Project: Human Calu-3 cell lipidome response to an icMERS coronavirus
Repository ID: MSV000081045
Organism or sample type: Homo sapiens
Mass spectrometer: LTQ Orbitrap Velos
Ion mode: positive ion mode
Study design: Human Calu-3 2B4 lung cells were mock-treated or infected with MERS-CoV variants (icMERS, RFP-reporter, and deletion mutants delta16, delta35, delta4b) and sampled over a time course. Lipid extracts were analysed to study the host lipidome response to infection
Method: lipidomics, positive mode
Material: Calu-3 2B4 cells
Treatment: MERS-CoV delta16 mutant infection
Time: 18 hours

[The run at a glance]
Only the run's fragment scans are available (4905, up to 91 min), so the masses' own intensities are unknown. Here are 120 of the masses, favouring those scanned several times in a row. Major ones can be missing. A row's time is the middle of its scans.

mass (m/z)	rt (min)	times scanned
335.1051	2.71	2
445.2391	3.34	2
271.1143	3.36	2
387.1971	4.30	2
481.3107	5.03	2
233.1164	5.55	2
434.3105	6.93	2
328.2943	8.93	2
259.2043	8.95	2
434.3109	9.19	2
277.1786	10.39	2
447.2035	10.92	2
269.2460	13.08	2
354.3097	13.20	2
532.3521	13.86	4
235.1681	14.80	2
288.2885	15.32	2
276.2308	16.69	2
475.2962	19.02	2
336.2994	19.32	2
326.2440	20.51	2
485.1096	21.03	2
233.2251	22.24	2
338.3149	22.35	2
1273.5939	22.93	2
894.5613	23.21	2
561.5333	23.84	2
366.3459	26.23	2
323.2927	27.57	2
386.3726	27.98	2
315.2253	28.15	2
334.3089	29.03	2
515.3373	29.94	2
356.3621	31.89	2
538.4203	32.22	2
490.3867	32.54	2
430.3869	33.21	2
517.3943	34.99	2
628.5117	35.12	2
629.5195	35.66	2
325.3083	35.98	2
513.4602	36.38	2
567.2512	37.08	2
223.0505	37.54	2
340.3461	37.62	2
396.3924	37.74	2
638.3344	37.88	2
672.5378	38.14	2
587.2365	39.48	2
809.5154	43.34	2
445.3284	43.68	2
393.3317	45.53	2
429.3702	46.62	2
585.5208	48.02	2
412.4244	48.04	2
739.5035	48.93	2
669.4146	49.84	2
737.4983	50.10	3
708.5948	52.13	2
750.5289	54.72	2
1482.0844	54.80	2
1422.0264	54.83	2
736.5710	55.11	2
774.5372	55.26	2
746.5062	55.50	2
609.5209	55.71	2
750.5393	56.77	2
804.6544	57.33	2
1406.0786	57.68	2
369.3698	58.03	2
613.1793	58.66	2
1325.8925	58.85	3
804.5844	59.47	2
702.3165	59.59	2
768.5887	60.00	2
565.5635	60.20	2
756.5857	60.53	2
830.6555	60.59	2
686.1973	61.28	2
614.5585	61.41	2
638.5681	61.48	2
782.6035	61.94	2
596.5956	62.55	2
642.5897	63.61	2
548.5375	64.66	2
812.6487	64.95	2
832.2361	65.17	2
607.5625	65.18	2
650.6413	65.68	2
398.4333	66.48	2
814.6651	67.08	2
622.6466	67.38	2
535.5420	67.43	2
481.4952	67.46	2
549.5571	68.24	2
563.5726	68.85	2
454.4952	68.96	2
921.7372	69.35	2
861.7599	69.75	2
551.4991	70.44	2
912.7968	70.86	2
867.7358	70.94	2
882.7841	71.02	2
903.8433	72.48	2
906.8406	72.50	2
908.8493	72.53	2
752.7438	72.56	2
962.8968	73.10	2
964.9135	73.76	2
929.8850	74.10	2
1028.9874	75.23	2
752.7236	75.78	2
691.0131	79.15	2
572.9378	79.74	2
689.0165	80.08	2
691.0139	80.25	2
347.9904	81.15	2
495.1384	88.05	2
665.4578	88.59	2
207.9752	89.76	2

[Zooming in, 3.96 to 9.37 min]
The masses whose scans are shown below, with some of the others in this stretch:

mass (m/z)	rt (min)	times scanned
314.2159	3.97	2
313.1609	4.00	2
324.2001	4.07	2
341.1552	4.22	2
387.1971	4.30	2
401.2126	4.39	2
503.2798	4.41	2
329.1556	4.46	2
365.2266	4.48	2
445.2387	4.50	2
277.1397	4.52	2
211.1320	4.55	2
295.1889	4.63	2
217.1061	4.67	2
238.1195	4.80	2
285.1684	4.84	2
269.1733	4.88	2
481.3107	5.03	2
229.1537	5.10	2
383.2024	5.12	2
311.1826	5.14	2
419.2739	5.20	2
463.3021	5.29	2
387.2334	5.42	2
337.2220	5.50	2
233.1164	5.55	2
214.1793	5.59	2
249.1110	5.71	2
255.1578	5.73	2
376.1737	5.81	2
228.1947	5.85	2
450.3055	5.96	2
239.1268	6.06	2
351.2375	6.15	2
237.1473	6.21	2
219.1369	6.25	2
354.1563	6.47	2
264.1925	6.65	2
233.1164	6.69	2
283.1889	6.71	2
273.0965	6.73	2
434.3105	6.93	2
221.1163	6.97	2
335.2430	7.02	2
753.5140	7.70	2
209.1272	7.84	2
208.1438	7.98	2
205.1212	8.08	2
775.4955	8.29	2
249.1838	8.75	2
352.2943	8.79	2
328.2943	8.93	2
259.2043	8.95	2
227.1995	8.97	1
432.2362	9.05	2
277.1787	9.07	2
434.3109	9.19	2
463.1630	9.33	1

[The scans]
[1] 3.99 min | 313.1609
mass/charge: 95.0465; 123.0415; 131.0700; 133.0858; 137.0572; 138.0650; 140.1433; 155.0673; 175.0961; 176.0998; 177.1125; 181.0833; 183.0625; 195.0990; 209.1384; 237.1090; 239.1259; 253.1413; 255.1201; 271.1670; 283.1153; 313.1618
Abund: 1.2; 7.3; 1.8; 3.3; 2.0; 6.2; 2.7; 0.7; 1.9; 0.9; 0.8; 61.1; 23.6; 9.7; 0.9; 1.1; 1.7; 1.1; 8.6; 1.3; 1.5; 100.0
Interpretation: Ion C14H26NaO6+, likely [M+Na]+ of C14H26O6; structure open.
Peak formulas, by exact mass: 313.1618: C14H26NaO6+ (precursor); 255.1201: C11H20NaO5+ (loss of C3H6O); 195.0990: C9H16NaO3+ (loss of C5H10O3); 183.0625: C7H12NaO4+ (loss of C7H14O2); 181.0833: C8H14NaO3+ (loss of C6H12O3); 133.0858: C6H13O3+ (loss of C8H13NaO3); 123.0415: C5H8NaO2+ (loss of C9H18O4)

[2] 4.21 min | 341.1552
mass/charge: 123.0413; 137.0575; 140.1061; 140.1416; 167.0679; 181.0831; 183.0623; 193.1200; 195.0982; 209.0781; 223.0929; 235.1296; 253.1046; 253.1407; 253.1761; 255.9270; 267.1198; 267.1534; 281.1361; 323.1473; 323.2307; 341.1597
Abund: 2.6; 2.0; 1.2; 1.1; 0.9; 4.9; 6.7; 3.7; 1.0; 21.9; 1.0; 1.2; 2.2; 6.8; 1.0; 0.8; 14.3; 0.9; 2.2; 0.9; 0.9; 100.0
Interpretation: Tentative formulas, best first: C15H26NaO7+, score 0.43.

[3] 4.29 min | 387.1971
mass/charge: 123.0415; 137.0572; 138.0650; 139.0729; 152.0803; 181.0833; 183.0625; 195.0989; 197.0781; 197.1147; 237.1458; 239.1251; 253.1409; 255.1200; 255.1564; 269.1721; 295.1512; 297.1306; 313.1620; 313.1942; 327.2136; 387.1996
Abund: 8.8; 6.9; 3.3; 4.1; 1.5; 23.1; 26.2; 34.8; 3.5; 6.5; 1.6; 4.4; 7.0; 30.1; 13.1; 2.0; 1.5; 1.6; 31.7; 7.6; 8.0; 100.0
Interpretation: Ion C17H32NaO8+, likely [M+Na]+ of C17H32O8; structure open.
Peak formulas, by exact mass: 387.1996: C17H32NaO8+ (precursor); 313.1620: C14H26NaO6+ (loss of C3H6O2); 297.1306: C13H22NaO6+ (loss of C4H10O2); 295.1512: C14H24NaO5+ (loss of C3H8O3); 269.1721: C13H26NaO4+ (loss of C4H6O4); 255.1564: C12H24NaO4+ (loss of C5H8O4); 255.1200: C11H20NaO5+ (loss of C6H12O3); 253.1409: C12H22NaO4+ (loss of C5H10O4); 239.1251: C11H20NaO4+ (loss of C6H12O4); 237.1458: C12H22NaO3+ (loss of C5H10O5); 197.1147: C9H18NaO3+ (loss of C8H14O5); 197.0781: C8H14NaO4+ (loss of C9H18O4); 195.0989: C9H16NaO3+ (loss of C8H16O5); 183.0625: C7H12NaO4+; 181.0833: C8H14NaO3+; 139.0729: C6H12NaO2+; 137.0572: C6H10NaO2+; 123.0415: C5H8NaO2+

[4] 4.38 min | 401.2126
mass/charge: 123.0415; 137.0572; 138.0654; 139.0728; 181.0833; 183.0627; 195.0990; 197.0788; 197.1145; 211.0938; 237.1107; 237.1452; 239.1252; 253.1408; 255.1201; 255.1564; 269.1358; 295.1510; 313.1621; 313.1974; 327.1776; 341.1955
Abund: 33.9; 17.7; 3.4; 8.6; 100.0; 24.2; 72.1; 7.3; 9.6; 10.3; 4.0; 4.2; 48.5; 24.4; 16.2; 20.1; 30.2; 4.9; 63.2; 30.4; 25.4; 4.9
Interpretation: Ion formula probably C18H34NaO8+.
Peak formulas, by exact mass: 341.1955: C18H29O6+; 327.1776: C15H28NaO6+ (loss of C3H6O2); 313.1974: C15H30NaO5+ (loss of C3H4O3); 313.1621: C14H26NaO6+ (loss of C4H8O2); 295.1510: C14H24NaO5+ (loss of C4H10O3); 269.1358: C12H22NaO5+ (loss of C6H12O3); 255.1564: C12H24NaO4+ (loss of C6H10O4); 255.1201: C11H20NaO5+ (loss of C7H14O3); 253.1408: C12H22NaO4+ (loss of C6H12O4); 239.1252: C11H20NaO4+ (loss of C7H14O4); 237.1452: C12H22NaO3+ (loss of C6H12O5); 211.0938: C9H16NaO4+ (loss of C9H18O4); 197.1145: C9H18NaO3+; 197.0788: C8H14NaO4+; 195.0990: C9H16NaO3+; 183.0627: C7H12NaO4+; 181.0833: C8H14NaO3+; 139.0728: C6H12NaO2+; 137.0572: C6H10NaO2+; 123.0415: C5H8NaO2+

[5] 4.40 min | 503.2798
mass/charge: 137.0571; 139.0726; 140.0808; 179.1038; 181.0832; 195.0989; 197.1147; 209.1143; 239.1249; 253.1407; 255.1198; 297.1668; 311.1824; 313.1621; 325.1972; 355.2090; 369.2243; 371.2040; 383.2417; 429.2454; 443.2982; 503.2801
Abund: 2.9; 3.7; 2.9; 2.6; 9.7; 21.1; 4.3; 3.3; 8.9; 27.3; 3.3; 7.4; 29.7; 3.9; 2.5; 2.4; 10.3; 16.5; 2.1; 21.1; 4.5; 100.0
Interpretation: Unassigned.

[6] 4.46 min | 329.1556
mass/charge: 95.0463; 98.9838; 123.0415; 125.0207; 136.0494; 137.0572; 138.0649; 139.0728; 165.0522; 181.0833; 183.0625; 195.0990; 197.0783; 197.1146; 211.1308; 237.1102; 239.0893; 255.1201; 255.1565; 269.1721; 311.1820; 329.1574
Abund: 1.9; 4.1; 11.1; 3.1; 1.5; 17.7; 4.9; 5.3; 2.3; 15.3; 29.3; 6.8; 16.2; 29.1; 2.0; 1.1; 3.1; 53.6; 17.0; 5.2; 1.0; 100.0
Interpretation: Mass differences fit C2H2O3 to 255.1565, C5H8O4 to 197.1146. Tentative formulas, best first: C14H26NaO7+, score 0.15.

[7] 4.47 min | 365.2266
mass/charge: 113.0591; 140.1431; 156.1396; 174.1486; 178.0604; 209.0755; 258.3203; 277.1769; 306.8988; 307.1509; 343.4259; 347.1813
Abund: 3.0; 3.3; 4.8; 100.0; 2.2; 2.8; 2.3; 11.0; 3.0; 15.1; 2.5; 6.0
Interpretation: Low-mass fragments fit 174.1486 C9H20NO2+. Tentative formulas, best first: C16H33N2O7+, score 0.27.

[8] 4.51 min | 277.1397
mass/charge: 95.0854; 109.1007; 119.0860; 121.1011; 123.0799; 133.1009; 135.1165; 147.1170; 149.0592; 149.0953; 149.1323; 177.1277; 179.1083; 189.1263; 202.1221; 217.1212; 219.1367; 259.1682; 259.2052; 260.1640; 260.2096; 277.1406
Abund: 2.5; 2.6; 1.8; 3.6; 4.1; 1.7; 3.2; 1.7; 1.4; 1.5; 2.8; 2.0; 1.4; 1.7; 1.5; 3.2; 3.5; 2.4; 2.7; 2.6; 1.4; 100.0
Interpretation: Ion formula probably C14H22NaO4+. A better scan would help confirm this.
Peak formulas, by exact mass: 277.1406: C14H22NaO4+ (precursor); 219.1367: C14H19O2+; 217.1212: C14H17O2+; 189.1263: C13H17O+; 177.1277: C12H17O+ (loss of C2H5NaO3); 149.1323: C11H17+ (loss of C3H5NaO4); 149.0953: C10H13O+ (loss of C4H9NaO3); 149.0592: C9H9O2+; 147.1170: C11H15+ (loss of C3H7NaO4); 135.1165: C10H15+ (loss of C4H7NaO4); 133.1009: C10H13+ (loss of C4H9NaO4); 123.0799: C8H11O+ (loss of C6H11NaO3); 121.1011: C9H13+ (loss of C5H9NaO4); 119.0860: C9H11+ (loss of C5H11NaO4); 109.1007: C8H13+ (loss of C6H9NaO4); 95.0854: C7H11+ (loss of C7H11NaO4)

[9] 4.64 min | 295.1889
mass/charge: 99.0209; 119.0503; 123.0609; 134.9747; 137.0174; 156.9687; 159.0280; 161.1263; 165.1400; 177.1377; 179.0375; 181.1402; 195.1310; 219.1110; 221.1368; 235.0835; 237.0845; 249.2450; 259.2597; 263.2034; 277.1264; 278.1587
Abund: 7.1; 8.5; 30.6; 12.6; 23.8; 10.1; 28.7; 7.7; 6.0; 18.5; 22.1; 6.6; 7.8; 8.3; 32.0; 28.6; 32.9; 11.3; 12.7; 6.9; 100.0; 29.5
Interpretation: Ion formula probably C17H27O4+. A better scan would help confirm this. Much of the strong signal is not assigned to this ion.

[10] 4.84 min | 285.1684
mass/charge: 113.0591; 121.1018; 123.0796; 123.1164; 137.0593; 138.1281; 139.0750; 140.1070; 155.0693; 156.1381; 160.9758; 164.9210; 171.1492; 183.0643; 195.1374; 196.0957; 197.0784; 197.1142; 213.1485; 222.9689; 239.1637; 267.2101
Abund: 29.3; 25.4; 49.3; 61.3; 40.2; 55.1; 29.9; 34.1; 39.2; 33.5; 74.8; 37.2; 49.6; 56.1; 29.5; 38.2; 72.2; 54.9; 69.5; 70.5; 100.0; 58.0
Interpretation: Ion formula C15H25O5+; adduct and structure open. A better scan would help confirm this.

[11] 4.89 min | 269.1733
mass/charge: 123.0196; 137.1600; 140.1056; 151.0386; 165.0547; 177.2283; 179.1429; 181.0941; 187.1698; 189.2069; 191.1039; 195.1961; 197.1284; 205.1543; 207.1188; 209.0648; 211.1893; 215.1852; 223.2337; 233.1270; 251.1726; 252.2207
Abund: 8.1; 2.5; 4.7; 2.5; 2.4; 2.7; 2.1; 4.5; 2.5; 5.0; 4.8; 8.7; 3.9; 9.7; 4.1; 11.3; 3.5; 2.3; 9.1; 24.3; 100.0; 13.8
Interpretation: Ion formula C15H25O4+; adduct and structure open. A better scan would help confirm this. Much of the strong signal is not assigned to this ion.

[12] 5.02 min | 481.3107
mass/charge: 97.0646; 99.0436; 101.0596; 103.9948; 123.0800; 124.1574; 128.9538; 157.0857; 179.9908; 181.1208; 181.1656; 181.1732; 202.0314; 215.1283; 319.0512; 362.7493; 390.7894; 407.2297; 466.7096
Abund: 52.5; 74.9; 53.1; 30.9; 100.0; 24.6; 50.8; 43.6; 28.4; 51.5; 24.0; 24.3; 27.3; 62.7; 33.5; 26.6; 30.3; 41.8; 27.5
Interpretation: Low-mass fragments fit 157.0857 C8H13O3+, 101.0596 C5H9O2+, 97.0646 C6H9O+.

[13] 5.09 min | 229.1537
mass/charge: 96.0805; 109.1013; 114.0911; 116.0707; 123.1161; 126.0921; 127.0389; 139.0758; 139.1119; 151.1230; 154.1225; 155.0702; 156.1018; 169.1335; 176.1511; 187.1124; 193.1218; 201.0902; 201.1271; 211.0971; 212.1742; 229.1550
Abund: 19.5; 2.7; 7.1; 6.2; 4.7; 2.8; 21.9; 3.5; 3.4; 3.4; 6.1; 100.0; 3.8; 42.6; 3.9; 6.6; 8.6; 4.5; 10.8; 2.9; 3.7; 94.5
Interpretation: Ion formula C11H21N2O3+; adduct and structure open. A better scan would help confirm this.
Peak formulas, by exact mass: 229.1550: C11H21N2O3+ (precursor); 169.1335: C9H17N2O+ (loss of C2H4O2); 155.0702: C8H11O3+ (loss of C3H10N2); 154.1225: C9H16NO+ (loss of C2H5NO2); 127.0389: C6H7O3+ (loss of C5H14N2); 123.1161: C9H15+ (loss of C2H6N2O3); 116.0707: C5H10NO2+ (loss of C6H11NO); 114.0911: C6H12NO+ (loss of C5H9NO2); 96.0805: C6H10N+ (loss of C5H11NO3)

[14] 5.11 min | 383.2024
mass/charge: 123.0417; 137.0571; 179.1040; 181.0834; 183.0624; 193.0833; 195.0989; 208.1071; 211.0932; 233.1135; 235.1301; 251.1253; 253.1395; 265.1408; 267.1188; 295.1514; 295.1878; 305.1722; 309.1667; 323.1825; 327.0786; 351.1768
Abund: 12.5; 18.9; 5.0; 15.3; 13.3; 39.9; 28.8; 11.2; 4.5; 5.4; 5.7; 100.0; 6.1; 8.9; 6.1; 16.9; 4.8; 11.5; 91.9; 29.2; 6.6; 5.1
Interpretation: Mass differences fit C2H4O2 to 323.1825. Tentative formulas, best first: C18H32NaO7+, score 0.32.

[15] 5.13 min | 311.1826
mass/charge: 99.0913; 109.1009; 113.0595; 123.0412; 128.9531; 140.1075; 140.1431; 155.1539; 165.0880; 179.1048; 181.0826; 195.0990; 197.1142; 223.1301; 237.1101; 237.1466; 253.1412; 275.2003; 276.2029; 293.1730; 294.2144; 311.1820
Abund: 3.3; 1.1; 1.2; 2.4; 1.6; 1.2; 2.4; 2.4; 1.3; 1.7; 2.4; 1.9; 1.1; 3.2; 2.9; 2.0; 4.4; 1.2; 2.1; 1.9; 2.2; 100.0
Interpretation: Mass differences fit H2O to 293.1730. Low-mass fragments fit 155.1539 C9H19N2+, 140.1431 C9H18N+, 113.0595 C6H9O2+, 109.1009 C8H13+, 99.0913 C5H11N2+.

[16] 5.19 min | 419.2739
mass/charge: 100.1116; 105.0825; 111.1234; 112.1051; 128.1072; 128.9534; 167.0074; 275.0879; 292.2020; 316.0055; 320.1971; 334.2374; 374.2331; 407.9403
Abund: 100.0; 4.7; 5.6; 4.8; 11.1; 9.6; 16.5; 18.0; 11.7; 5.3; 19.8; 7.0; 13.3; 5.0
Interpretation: Low-mass fragments fit 128.1072 C7H14NO+, 100.1116 C6H14N+.

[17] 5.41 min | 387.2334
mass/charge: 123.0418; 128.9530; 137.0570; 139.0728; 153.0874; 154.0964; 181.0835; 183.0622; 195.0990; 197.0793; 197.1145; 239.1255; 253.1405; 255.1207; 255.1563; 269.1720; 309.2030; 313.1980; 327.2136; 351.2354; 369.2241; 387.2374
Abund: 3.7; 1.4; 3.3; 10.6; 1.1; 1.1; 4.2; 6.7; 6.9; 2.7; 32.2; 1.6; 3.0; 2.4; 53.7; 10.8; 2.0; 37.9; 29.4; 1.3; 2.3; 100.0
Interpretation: Mass differences fit C2H4O2 to 327.2136. Tentative formulas, best first: C18H36NaO7+, score 0.22.

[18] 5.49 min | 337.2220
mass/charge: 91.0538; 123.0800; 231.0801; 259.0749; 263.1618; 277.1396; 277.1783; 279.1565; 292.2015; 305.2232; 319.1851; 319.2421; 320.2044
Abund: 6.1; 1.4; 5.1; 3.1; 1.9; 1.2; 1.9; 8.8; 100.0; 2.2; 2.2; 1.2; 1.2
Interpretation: Mass differences fit CH3NO to 292.2015. Low-mass fragments fit 91.0538 C7H7+. Tentative formulas, best first: C17H29N4O3+, score 0.40.

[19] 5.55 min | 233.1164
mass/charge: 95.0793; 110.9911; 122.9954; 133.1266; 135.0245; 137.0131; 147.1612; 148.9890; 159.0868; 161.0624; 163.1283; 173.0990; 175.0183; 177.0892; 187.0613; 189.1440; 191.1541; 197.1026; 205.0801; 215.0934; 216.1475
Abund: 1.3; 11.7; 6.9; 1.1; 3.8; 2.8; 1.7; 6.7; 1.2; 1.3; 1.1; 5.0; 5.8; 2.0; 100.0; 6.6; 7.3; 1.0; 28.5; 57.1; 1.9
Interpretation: Ion formula C14H17O3+; adduct and structure open. A better scan would help confirm this. Much of the strong signal is not assigned to this ion.

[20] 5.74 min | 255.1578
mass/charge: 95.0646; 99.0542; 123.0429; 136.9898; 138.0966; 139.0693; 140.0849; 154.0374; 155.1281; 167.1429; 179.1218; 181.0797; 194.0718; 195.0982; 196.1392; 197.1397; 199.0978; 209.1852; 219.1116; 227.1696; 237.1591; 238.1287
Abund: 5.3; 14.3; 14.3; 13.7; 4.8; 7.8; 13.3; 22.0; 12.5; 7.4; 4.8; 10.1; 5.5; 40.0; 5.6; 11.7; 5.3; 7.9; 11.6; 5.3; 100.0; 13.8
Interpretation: Ion formula probably C14H23O4+. A better scan would help confirm this. Much of the strong signal is not assigned to this ion.

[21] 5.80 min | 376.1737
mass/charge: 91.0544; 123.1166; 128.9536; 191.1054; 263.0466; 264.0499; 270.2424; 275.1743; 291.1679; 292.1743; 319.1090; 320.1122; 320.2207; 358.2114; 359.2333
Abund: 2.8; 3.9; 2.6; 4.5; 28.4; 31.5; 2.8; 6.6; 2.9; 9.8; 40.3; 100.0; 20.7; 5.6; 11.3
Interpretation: Ion formula probably C20H26NO6+. A better scan would help confirm this.
Peak formulas, by exact mass: 320.1122: C16H18NO6+ (loss of C4H8); 264.0499: C12H10NO6+ (loss of C8H16)

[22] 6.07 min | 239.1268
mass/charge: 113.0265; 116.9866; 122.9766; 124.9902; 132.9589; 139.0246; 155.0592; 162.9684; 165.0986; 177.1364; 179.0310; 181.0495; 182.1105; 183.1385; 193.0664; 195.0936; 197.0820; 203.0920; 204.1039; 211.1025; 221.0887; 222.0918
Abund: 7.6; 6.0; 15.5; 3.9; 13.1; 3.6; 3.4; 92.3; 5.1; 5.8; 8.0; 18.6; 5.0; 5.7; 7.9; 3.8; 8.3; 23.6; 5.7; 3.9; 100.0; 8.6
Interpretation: Ion formula C13H19O4+; adduct and structure open. A better scan would help confirm this. Much of the strong signal is not assigned to this ion.

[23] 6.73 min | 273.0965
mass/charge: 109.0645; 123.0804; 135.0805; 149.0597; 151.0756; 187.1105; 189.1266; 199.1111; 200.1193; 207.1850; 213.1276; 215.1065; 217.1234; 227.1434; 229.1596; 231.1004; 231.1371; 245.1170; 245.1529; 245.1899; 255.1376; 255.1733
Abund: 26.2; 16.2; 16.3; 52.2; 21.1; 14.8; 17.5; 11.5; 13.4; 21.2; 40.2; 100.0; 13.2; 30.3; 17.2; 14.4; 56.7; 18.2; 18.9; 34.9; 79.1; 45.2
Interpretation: Low-mass fragments fit 151.0756 C9H11O2+, 135.0805 C9H11O+, 123.0804 C8H11O+, 109.0645 C7H9O+.

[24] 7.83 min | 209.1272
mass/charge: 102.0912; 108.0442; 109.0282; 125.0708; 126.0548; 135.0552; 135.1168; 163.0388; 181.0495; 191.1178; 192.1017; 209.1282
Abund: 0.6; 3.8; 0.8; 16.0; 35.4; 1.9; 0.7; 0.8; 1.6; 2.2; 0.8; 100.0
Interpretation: Ion formula C11H17N2O2+; adduct and structure open.
Peak formulas, by exact mass: 209.1282: C11H17N2O2+ (precursor); 191.1178: C11H15N2O+ (loss of H2O); 135.0552: C7H7N2O+ (loss of C4H10O); 126.0548: C6H8NO2+ (loss of C5H9N); 125.0708: C6H9N2O+ (loss of C5H8O); 108.0442: C6H6NO+ (loss of C5H11NO)

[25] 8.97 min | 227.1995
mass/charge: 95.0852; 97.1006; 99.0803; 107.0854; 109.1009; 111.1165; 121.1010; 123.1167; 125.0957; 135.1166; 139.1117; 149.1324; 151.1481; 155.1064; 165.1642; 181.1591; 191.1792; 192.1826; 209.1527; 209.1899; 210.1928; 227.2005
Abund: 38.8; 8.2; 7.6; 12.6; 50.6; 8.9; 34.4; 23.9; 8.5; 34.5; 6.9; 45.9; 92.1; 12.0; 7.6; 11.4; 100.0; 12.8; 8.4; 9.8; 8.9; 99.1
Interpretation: Ion formula C14H27O2+; adduct and structure open.
Peak formulas, by exact mass: 227.2005: C14H27O2+ (precursor); 209.1899: C14H25O+ (loss of H2O); 191.1792: C14H23+ (loss of 2 H2O); 181.1591: C12H21O+ (loss of C2H6O); 165.1642: C12H21+ (loss of C2H6O2); 155.1064: C9H15O2+ (loss of C5H12); 151.1481: C11H19+ (loss of C3H8O2); 149.1324: C11H17+; 139.1117: C9H15O+ (loss of C5H12O); 125.0957: C8H13O+ (loss of C6H14O); 123.1167: C9H15+ (loss of C5H12O2); 121.1010: C9H13+; 111.1165: C8H15+ (loss of C6H12O2); 109.1009: C8H13+ (loss of C6H14O2); 107.0854: C8H11+; 99.0803: C6H11O+ (loss of C8H16O); 97.1006: C7H13+ (loss of C7H14O2); 95.0852: C7H11+ (loss of C7H16O2)

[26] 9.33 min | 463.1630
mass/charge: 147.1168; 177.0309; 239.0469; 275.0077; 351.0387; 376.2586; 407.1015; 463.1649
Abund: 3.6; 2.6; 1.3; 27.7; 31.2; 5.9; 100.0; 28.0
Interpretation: Mass differences fit C4H8 to 407.1015. Tentative formulas, best first: C20H33O8P2+, score 0.12.

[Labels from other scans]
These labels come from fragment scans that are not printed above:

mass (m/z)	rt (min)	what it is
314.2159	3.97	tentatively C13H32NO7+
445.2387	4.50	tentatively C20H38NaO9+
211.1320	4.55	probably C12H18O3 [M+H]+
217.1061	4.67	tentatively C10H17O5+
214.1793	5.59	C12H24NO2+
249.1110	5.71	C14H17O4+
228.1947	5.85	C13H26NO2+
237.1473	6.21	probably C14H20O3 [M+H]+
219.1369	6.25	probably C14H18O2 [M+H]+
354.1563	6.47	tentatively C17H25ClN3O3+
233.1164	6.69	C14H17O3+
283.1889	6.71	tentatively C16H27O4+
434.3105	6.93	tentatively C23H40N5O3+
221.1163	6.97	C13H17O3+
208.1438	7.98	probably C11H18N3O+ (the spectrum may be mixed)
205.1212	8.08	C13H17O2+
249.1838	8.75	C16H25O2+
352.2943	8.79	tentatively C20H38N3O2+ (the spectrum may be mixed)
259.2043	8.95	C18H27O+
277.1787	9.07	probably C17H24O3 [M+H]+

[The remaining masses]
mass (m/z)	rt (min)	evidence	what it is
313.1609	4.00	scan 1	probably C14H26O6 [M+Na]+
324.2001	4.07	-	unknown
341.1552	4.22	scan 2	unknown
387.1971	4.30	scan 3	probably C17H32O8 [M+Na]+
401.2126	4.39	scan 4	tentatively C18H34NaO8+
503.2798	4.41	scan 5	unknown
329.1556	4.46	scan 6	unknown
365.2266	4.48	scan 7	unknown
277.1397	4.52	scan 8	tentatively C14H22NaO4+
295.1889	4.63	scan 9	tentatively C17H27O4+ (the spectrum may be mixed)
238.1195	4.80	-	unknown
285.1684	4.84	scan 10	probably C15H25O5+
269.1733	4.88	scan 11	probably C15H25O4+ (the spectrum may be mixed)
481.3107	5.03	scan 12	unknown
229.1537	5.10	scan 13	probably C11H21N2O3+
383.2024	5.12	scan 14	unknown
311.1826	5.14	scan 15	unknown
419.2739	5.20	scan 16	unknown
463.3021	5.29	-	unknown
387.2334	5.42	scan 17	unknown
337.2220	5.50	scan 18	unknown
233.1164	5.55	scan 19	probably C14H17O3+ (the spectrum may be mixed)
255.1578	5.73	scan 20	tentatively C14H23O4+ (the spectrum may be mixed)
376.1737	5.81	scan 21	tentatively C20H26NO6+
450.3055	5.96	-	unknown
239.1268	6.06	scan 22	probably C13H19O4+ (the spectrum may be mixed)
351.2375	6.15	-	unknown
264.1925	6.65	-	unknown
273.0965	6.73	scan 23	unknown
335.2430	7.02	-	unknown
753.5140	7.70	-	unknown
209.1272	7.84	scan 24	C11H17N2O2+
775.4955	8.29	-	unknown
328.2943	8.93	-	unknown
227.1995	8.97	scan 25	C14H27O2+
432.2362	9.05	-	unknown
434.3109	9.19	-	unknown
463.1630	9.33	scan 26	unknown